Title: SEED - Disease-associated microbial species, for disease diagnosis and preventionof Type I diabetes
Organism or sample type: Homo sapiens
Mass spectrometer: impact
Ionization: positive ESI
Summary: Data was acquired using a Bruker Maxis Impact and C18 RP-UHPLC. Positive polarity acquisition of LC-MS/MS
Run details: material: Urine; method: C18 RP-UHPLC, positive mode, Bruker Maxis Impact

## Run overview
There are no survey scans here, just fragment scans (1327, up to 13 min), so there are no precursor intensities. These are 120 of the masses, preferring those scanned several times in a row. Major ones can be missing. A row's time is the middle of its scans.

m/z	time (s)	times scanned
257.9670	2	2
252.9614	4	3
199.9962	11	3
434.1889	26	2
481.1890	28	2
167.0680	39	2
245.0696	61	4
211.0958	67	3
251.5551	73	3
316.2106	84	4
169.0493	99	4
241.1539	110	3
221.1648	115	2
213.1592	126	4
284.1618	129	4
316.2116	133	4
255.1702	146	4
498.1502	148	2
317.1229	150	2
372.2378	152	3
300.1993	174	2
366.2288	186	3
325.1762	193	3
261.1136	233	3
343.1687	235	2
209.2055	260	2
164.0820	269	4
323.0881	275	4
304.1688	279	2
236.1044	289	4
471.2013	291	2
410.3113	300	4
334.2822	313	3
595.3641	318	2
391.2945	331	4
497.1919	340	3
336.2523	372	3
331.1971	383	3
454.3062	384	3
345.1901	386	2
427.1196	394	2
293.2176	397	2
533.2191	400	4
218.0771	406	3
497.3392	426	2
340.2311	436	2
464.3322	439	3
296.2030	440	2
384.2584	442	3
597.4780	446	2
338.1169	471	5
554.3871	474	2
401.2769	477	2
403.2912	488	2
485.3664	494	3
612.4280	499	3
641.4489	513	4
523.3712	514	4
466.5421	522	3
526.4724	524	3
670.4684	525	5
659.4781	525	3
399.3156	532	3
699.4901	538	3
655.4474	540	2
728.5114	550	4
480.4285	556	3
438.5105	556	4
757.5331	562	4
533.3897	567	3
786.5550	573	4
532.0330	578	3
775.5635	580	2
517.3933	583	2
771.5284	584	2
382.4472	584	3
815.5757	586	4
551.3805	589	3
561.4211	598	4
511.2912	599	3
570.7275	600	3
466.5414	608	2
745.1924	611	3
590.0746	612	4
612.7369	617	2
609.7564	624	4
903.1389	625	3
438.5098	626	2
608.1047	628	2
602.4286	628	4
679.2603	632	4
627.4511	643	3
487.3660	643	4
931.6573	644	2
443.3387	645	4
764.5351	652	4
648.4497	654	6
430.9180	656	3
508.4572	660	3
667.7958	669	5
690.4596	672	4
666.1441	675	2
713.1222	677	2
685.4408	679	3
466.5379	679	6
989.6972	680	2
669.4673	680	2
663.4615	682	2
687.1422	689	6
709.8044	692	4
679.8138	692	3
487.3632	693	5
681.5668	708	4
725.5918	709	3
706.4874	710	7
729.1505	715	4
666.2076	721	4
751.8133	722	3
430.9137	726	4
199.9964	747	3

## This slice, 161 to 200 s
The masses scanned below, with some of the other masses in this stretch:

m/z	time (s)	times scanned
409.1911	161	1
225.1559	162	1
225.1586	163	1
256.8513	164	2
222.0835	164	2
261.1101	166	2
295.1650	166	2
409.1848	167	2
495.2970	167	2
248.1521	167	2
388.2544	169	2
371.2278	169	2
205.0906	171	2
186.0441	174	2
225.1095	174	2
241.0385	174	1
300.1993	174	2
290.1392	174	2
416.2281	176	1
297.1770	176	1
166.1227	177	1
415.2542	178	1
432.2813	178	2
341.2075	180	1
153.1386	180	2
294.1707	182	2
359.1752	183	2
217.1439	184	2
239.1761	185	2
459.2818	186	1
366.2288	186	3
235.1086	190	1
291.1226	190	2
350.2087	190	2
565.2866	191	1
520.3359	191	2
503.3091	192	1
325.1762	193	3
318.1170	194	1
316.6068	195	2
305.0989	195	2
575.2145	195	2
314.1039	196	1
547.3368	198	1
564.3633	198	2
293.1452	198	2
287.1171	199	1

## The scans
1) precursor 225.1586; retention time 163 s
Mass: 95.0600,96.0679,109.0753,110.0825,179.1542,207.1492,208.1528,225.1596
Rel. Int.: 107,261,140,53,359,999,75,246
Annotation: Losses from the precursor: H2O to 207.1492, CH2O2 to 179.1542. Tentatively 8-(1-methylimidazol-2-yl)octanoic acid, Cn1ccnc1CCCCCCCC(=O)O (C12H20N2O2, [M+H]+). Class: Fatty Acyls.
Ranked candidates for C12H20N2O2 [M+H]+:
  8-(1-methylimidazol-2-yl)octanoic acid, Cn1ccnc1CCCCCCCC(=O)O, p=0.50
  none of these, p=0.50

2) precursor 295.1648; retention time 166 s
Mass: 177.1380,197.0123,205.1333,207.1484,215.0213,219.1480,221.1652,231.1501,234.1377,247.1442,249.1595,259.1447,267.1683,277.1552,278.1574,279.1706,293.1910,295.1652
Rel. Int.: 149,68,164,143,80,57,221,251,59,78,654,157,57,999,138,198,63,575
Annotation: Losses from the precursor: H2O to 277.1552, CH2O2 to 249.1595, CH2O2 + H2O to 231.1501, C2H2O3 to 221.1652. Likely formula C15H22N2O4 ([M+H]+, ion C15H23N2O4+). A better scan would help confirm this.

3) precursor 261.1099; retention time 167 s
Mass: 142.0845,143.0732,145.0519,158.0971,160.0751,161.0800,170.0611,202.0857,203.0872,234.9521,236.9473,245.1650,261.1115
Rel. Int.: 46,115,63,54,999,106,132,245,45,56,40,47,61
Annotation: Ion formula probably C15H17O4+. A better scan would help confirm this.

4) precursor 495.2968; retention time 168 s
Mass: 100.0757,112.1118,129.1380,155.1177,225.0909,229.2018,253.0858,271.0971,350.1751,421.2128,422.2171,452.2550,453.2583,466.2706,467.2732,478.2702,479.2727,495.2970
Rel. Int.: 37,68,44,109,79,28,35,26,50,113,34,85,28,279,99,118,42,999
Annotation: Losses from the precursor: NH3 to 478.2702. Likely formula C28H38N4O4 ([M+H]+, ion C28H39N4O4+). Class: Macrolactams.
Ranked candidates for C28H38N4O4 [M+H]+:
  O=C1CC2NCCCNCCCCN(CCCN1)C(=O)CCc1ccc(O)c(c1)Oc1ccc2cc1 (in silico), p=0.17
  none of these, p=0.83

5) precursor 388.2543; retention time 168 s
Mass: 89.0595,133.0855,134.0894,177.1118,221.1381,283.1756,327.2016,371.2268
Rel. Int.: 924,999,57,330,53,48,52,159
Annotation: Losses from the precursor: NH3 to 371.2268. [M+NH4]+ of C16H34O9, probably Octaethylene glycol, OCCOCCOCCOCCOCCOCCOCCOCCO. Class: Organooxygen compounds.
Ranked candidates for C16H34O9 [M+NH4]+:
  Octaethylene glycol, OCCOCCOCCOCCOCCOCCOCCOCCO, p=0.89
  none of these, p=0.11

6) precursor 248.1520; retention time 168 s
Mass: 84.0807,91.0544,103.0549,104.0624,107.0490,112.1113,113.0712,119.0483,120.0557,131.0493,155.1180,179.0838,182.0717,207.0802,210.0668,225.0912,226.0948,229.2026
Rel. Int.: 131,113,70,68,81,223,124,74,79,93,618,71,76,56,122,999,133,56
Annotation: Ion formula probably C11H22NO5+. A better scan would help confirm this. Some main peaks are unassigned, so the spectrum may be mixed.

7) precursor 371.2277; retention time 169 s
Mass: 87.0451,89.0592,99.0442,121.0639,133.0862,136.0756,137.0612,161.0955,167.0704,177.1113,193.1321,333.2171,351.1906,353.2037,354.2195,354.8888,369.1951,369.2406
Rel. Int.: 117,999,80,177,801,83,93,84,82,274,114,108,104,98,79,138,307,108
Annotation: Elutes with scan 5, and together they fit one molecule, C16H34O9, as [M+NH4]+ there and [M+H]+ here. That would make the ion C16H35O9+.

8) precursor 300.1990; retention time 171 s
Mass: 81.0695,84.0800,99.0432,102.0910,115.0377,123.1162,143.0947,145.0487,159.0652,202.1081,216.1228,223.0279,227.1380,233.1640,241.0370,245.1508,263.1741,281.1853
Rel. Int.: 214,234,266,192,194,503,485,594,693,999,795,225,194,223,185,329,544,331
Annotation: Ion formula probably C12H30NO7+. This spectrum alone may not be enough to confirm it.

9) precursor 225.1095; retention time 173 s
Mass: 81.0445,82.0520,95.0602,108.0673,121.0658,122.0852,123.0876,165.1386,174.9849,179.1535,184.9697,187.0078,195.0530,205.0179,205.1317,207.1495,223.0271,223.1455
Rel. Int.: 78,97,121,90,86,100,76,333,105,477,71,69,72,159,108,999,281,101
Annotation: Ion formula probably C10H18NaO4+. Some main peaks are unassigned, so the spectrum may be mixed.

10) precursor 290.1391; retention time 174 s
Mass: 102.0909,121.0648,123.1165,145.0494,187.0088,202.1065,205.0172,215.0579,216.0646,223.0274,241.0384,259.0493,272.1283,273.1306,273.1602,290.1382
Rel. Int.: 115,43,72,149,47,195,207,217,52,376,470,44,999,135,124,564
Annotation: Losses from the precursor: H2O to 272.1283. Ion formula probably C16H20NO4+.

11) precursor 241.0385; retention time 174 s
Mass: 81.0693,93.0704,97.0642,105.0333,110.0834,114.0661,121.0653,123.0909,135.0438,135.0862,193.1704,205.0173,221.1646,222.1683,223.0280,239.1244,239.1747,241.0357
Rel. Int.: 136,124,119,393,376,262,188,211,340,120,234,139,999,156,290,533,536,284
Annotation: Losses from the precursor: H2O to 223.0280, 2 H2O to 205.0173. Formula: undetermined. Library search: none.

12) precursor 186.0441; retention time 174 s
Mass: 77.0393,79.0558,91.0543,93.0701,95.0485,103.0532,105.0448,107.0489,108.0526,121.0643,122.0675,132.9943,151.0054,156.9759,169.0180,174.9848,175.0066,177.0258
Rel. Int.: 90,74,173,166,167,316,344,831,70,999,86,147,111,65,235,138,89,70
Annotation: Losses from the precursor: NH3 to 169.0180. Fragments with one fitting formula: 79.0558 C6H7+. Tentative formulas, best first: C8H9KN3+ 0.57. If right, neutral C8H9N3, [M+K]+. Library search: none.

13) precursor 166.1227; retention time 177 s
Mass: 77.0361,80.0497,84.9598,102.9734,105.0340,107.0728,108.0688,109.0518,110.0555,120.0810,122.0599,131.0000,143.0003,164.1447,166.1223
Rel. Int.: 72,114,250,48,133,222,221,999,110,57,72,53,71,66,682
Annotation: Composition C10H16NO+; not identified further.

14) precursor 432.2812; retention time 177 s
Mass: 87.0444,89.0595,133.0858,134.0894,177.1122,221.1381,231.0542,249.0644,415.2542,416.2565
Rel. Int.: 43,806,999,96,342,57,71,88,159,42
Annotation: Losses from the precursor: NH3 to 415.2542. [M+NH4]+ of C18H38O10, probably Nonaethylene glycol, OCCOCCOCCOCCOCCOCCOCCOCCOCCO. Class: Organooxygen compounds.
Ranked candidates for C18H38O10 [M+NH4]+:
  Nonaethylene glycol, OCCOCCOCCOCCOCCOCCOCCOCCOCCO, p=0.87
  none of these, p=0.13

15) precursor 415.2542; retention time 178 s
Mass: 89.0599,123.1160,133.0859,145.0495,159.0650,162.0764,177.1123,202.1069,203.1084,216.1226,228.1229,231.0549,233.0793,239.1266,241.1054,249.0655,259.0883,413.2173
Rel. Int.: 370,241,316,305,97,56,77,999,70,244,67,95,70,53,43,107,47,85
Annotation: Comes out with scan 14, and the two masses fit one molecule, C18H38O10, as [M+NH4]+ there and [M+H]+ here. That would make the ion C18H39O10+.

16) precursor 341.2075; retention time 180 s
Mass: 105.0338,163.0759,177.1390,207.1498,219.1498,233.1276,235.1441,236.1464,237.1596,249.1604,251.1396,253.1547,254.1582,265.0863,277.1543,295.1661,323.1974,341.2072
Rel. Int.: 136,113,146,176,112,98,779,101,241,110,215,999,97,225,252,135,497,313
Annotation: Losses from the precursor: H2O to 323.1974, C2H6O to 295.1661. Ion formula probably C17H29N2O5+.

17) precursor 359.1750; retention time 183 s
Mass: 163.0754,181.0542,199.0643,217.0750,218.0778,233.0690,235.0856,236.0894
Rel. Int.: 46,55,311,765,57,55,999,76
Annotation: Tentative formulas, best first: C15H27N4O4S+ 0.09. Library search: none.

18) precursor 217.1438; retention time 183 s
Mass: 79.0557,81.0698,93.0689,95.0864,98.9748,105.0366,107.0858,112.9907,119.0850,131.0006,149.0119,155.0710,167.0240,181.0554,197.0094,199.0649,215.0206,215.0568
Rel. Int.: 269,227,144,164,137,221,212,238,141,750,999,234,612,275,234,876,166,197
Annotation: Ion formula probably C11H21O4+. Some main peaks are unassigned, so the spectrum may be mixed.

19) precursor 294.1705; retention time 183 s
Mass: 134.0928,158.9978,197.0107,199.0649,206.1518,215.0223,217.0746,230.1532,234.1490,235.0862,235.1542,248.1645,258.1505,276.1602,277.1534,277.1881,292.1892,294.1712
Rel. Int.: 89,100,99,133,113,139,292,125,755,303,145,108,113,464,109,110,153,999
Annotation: Losses from the precursor: H2O to 276.1602, 2 H2O to 258.1505, C2H4O2 to 234.1490, CH2O2 + H2O to 230.1532. Ion formula probably C16H24NO4+.

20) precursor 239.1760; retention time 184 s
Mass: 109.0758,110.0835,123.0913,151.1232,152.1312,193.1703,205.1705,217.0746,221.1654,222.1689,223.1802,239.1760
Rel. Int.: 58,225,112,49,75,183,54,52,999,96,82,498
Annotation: Likely formula C13H22N2O2 ([M+H]+, ion C13H23N2O2+).

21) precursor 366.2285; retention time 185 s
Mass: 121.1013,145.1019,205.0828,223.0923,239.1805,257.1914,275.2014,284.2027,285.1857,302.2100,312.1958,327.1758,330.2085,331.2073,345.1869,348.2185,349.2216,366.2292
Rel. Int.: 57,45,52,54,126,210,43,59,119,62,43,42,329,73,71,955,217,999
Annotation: Likely formula C20H31NO5 ([M+H]+, ion C20H32NO5+).

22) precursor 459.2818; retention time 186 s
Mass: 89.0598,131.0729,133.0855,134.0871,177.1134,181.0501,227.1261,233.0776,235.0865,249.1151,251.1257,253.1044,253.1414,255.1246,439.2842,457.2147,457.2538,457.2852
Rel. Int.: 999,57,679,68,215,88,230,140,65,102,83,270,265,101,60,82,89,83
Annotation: [M+H]+ of C20H42O11, probably decaethylene glycol, OCCOCCOCCOCCOCCOCCOCCOCCOCCOCCO. Class: Organooxygen compounds.
Ranked candidates for C20H42O11 [M+H]+:
  decaethylene glycol, OCCOCCOCCOCCOCCOCCOCCOCCOCCOCCO, p=0.83
  none of these, p=0.17

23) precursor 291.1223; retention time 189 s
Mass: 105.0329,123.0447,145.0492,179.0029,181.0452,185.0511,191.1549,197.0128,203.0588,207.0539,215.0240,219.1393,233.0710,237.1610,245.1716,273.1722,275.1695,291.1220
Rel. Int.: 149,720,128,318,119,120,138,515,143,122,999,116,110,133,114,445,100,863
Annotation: Ion formula probably C16H19O5+. May be an in-source fragment. Some main peaks are unassigned, so the spectrum may be mixed.

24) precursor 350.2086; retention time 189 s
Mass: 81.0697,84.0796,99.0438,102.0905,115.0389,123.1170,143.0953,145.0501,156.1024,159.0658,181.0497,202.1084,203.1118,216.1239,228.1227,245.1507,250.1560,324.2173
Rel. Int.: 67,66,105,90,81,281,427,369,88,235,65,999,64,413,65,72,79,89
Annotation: Fragments with one fitting formula: 84.0796 C5H10N+. Tentative formulas, best first: C18H28N3O4+ 0.58. If right, neutral C18H27N3O4, [M+H]+. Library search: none.

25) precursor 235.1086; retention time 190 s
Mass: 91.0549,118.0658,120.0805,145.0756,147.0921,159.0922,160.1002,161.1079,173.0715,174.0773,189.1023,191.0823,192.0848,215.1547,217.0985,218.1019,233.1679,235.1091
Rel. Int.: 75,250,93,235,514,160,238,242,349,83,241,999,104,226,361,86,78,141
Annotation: Losses from the precursor: H2O to 217.0985, CH2O2 to 189.1023, C2H2O3 to 161.1079. Tentatively 4-(2-hydroxyethyl)-6,7-dimethyl-1H-quinoxaline-2,3-dione, Cc1cc2[nH]c(=O)c(=O)n(CCO)c2cc1C (C12H14N2O3, [M+H]+).
Ranked candidates for C12H14N2O3 [M+H]+:
  4-(2-hydroxyethyl)-6,7-dimethyl-1H-quinoxaline-2,3-dione, Cc1cc2[nH]c(=O)c(=O)n(CCO)c2cc1C, p=0.54
  none of these, p=0.46

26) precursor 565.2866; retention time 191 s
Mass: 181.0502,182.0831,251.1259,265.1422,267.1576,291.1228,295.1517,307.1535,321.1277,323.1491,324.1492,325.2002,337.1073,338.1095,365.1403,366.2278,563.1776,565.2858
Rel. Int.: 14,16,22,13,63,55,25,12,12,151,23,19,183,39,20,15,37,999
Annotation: Likely formula C24H46O13 ([M+Na]+, ion C24H46NaO13+). Another ion of the same compound would help confirm this.

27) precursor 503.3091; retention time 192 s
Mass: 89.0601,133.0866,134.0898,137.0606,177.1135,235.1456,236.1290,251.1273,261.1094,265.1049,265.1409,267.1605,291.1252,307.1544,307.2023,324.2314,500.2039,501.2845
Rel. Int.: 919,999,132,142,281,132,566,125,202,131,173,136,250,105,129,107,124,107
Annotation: [M+H]+ of C22H46O12, probably undecaethylene glycol, OCCOCCOCCOCCOCCOCCOCCOCCOCCOCCOCCO. Class: Organooxygen compounds.
Ranked candidates for C22H46O12 [M+H]+:
  undecaethylene glycol, OCCOCCOCCOCCOCCOCCOCCOCCOCCOCCOCCO, p=0.83
  none of these, p=0.17

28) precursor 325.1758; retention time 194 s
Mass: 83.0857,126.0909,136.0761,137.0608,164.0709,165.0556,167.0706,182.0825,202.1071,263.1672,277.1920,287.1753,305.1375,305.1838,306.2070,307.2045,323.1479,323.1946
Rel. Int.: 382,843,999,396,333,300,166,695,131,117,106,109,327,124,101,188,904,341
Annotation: Ion formula probably C16H25N2O5+. This spectrum alone may not be enough to confirm it.

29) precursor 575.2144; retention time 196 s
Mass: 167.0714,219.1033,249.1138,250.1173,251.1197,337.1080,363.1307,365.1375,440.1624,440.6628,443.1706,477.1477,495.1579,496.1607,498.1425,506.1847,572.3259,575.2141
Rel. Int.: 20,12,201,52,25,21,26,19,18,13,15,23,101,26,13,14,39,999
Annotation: [M+Na]+ of C27H36O12; probably Lyoniside, COc1cc(C2c3c(cc(OC)c(O)c3OC)CC(CO)C2COC2OCC(O)C(O)C2O)cc(OC)c1O or a near isomer.
Ranked candidates for C27H36O12 [M+Na]+:
  Lyoniside, COc1cc(C2c3c(cc(OC)c(O)c3OC)CC(CO)C2COC2OCC(O)C(O)C2O)cc(OC)c1O, p=0.25
  COc1cc(C2c3c(cc(OC)c(OC4OCC(O)C(O)C4O)c3OC)CC(CO)C2CO)cc(OC)c1O, p=0.05
  none of these, p=0.70

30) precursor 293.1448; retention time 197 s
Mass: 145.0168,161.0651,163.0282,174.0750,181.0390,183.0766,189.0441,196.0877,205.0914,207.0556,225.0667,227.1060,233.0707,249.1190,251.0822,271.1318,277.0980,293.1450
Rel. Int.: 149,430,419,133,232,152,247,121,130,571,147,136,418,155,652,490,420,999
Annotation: Probably not a sample metabolite as such: calcium adduct ion, CaC15H25O3+.

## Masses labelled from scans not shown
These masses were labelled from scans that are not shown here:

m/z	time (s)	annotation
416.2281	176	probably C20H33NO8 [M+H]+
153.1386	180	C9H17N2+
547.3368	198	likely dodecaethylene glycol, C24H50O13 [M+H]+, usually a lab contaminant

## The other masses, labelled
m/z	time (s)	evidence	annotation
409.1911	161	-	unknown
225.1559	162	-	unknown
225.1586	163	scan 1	tentatively 8-(1-methylimidazol-2-yl)octanoic acid, C12H20N2O2 [M+H]+
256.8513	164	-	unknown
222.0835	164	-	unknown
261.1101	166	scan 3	tentatively C15H17O4+
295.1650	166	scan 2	probably C15H22N2O4 [M+H]+
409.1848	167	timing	probably [M+K]+ of the molecule that gives 388.2544 (likely Octaethylene glycol), usually a lab contaminant
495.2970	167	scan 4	probably C28H38N4O4 [M+H]+
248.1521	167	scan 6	tentatively C11H22NO5+ (the spectrum may be mixed)
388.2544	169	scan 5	likely Octaethylene glycol, C16H34O9 [M+NH4]+, usually a lab contaminant
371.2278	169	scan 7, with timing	probably [M+H]+ of the molecule that gives 388.2544 (likely Octaethylene glycol), usually a lab contaminant
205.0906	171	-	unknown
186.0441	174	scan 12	unknown
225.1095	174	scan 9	tentatively C10H18NaO4+ (the spectrum may be mixed)
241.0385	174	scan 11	unknown
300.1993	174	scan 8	tentatively C12H30NO7+
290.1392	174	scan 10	tentatively C16H20NO4+
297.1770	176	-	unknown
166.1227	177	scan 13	C10H16NO+
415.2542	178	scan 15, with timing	probably [M+H]+ of the molecule that gives 432.2813 (likely Nonaethylene glycol), usually a lab contaminant
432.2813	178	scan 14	likely Nonaethylene glycol, C18H38O10 [M+NH4]+, usually a lab contaminant
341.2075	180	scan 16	tentatively C17H29N2O5+
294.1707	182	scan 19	tentatively C16H24NO4+
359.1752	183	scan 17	unknown
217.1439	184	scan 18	tentatively C11H21O4+ (the spectrum may be mixed)
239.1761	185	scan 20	probably C13H22N2O2 [M+H]+
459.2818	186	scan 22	likely decaethylene glycol, C20H42O11 [M+H]+, usually a lab contaminant
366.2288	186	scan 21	probably C20H31NO5 [M+H]+
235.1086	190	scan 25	tentatively 4-(2-hydroxyethyl)-6,7-dimethyl-1H-quinoxaline-2,3-dione, C12H14N2O3 [M+H]+
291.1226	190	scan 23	tentatively C16H19O5+ (the spectrum may be mixed)
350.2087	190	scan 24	unknown
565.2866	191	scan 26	probably C24H46O13 [M+Na]+
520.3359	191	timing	probably [M+NH4]+ of the molecule that gives 503.3091 (likely undecaethylene glycol), usually a lab contaminant
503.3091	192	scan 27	likely undecaethylene glycol, C22H46O12 [M+H]+, usually a lab contaminant
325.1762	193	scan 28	tentatively C16H25N2O5+
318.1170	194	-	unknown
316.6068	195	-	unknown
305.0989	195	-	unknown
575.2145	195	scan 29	likely Lyoniside or an isomer, C27H36O12 [M+Na]+
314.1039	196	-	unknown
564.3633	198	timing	probably [M+NH4]+ of the molecule that gives 547.3368 (likely dodecaethylene glycol), usually a lab contaminant
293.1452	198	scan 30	probably a calcium adduct ion
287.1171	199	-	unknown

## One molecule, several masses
- At 169 s, 3 masses probably come from one molecule, likely Octaethylene glycol (C16H34O9), usually a lab contaminant: 388.2544 [M+NH4]+, 371.2278 [M+H]+ and 409.1848 [M+K]+.
- At 178 s, 2 masses probably come from one molecule, likely Nonaethylene glycol (C18H38O10), usually a lab contaminant: 432.2813 [M+NH4]+ and 415.2542 [M+H]+.
- At 192 s, 2 masses probably come from one molecule, likely undecaethylene glycol (C22H46O12), usually a lab contaminant: 503.3091 [M+H]+ and 520.3359 [M+NH4]+.
- At 198 s, 2 masses probably come from one molecule, likely dodecaethylene glycol (C24H50O13), usually a lab contaminant: 547.3368 [M+H]+ and 564.3633 [M+NH4]+.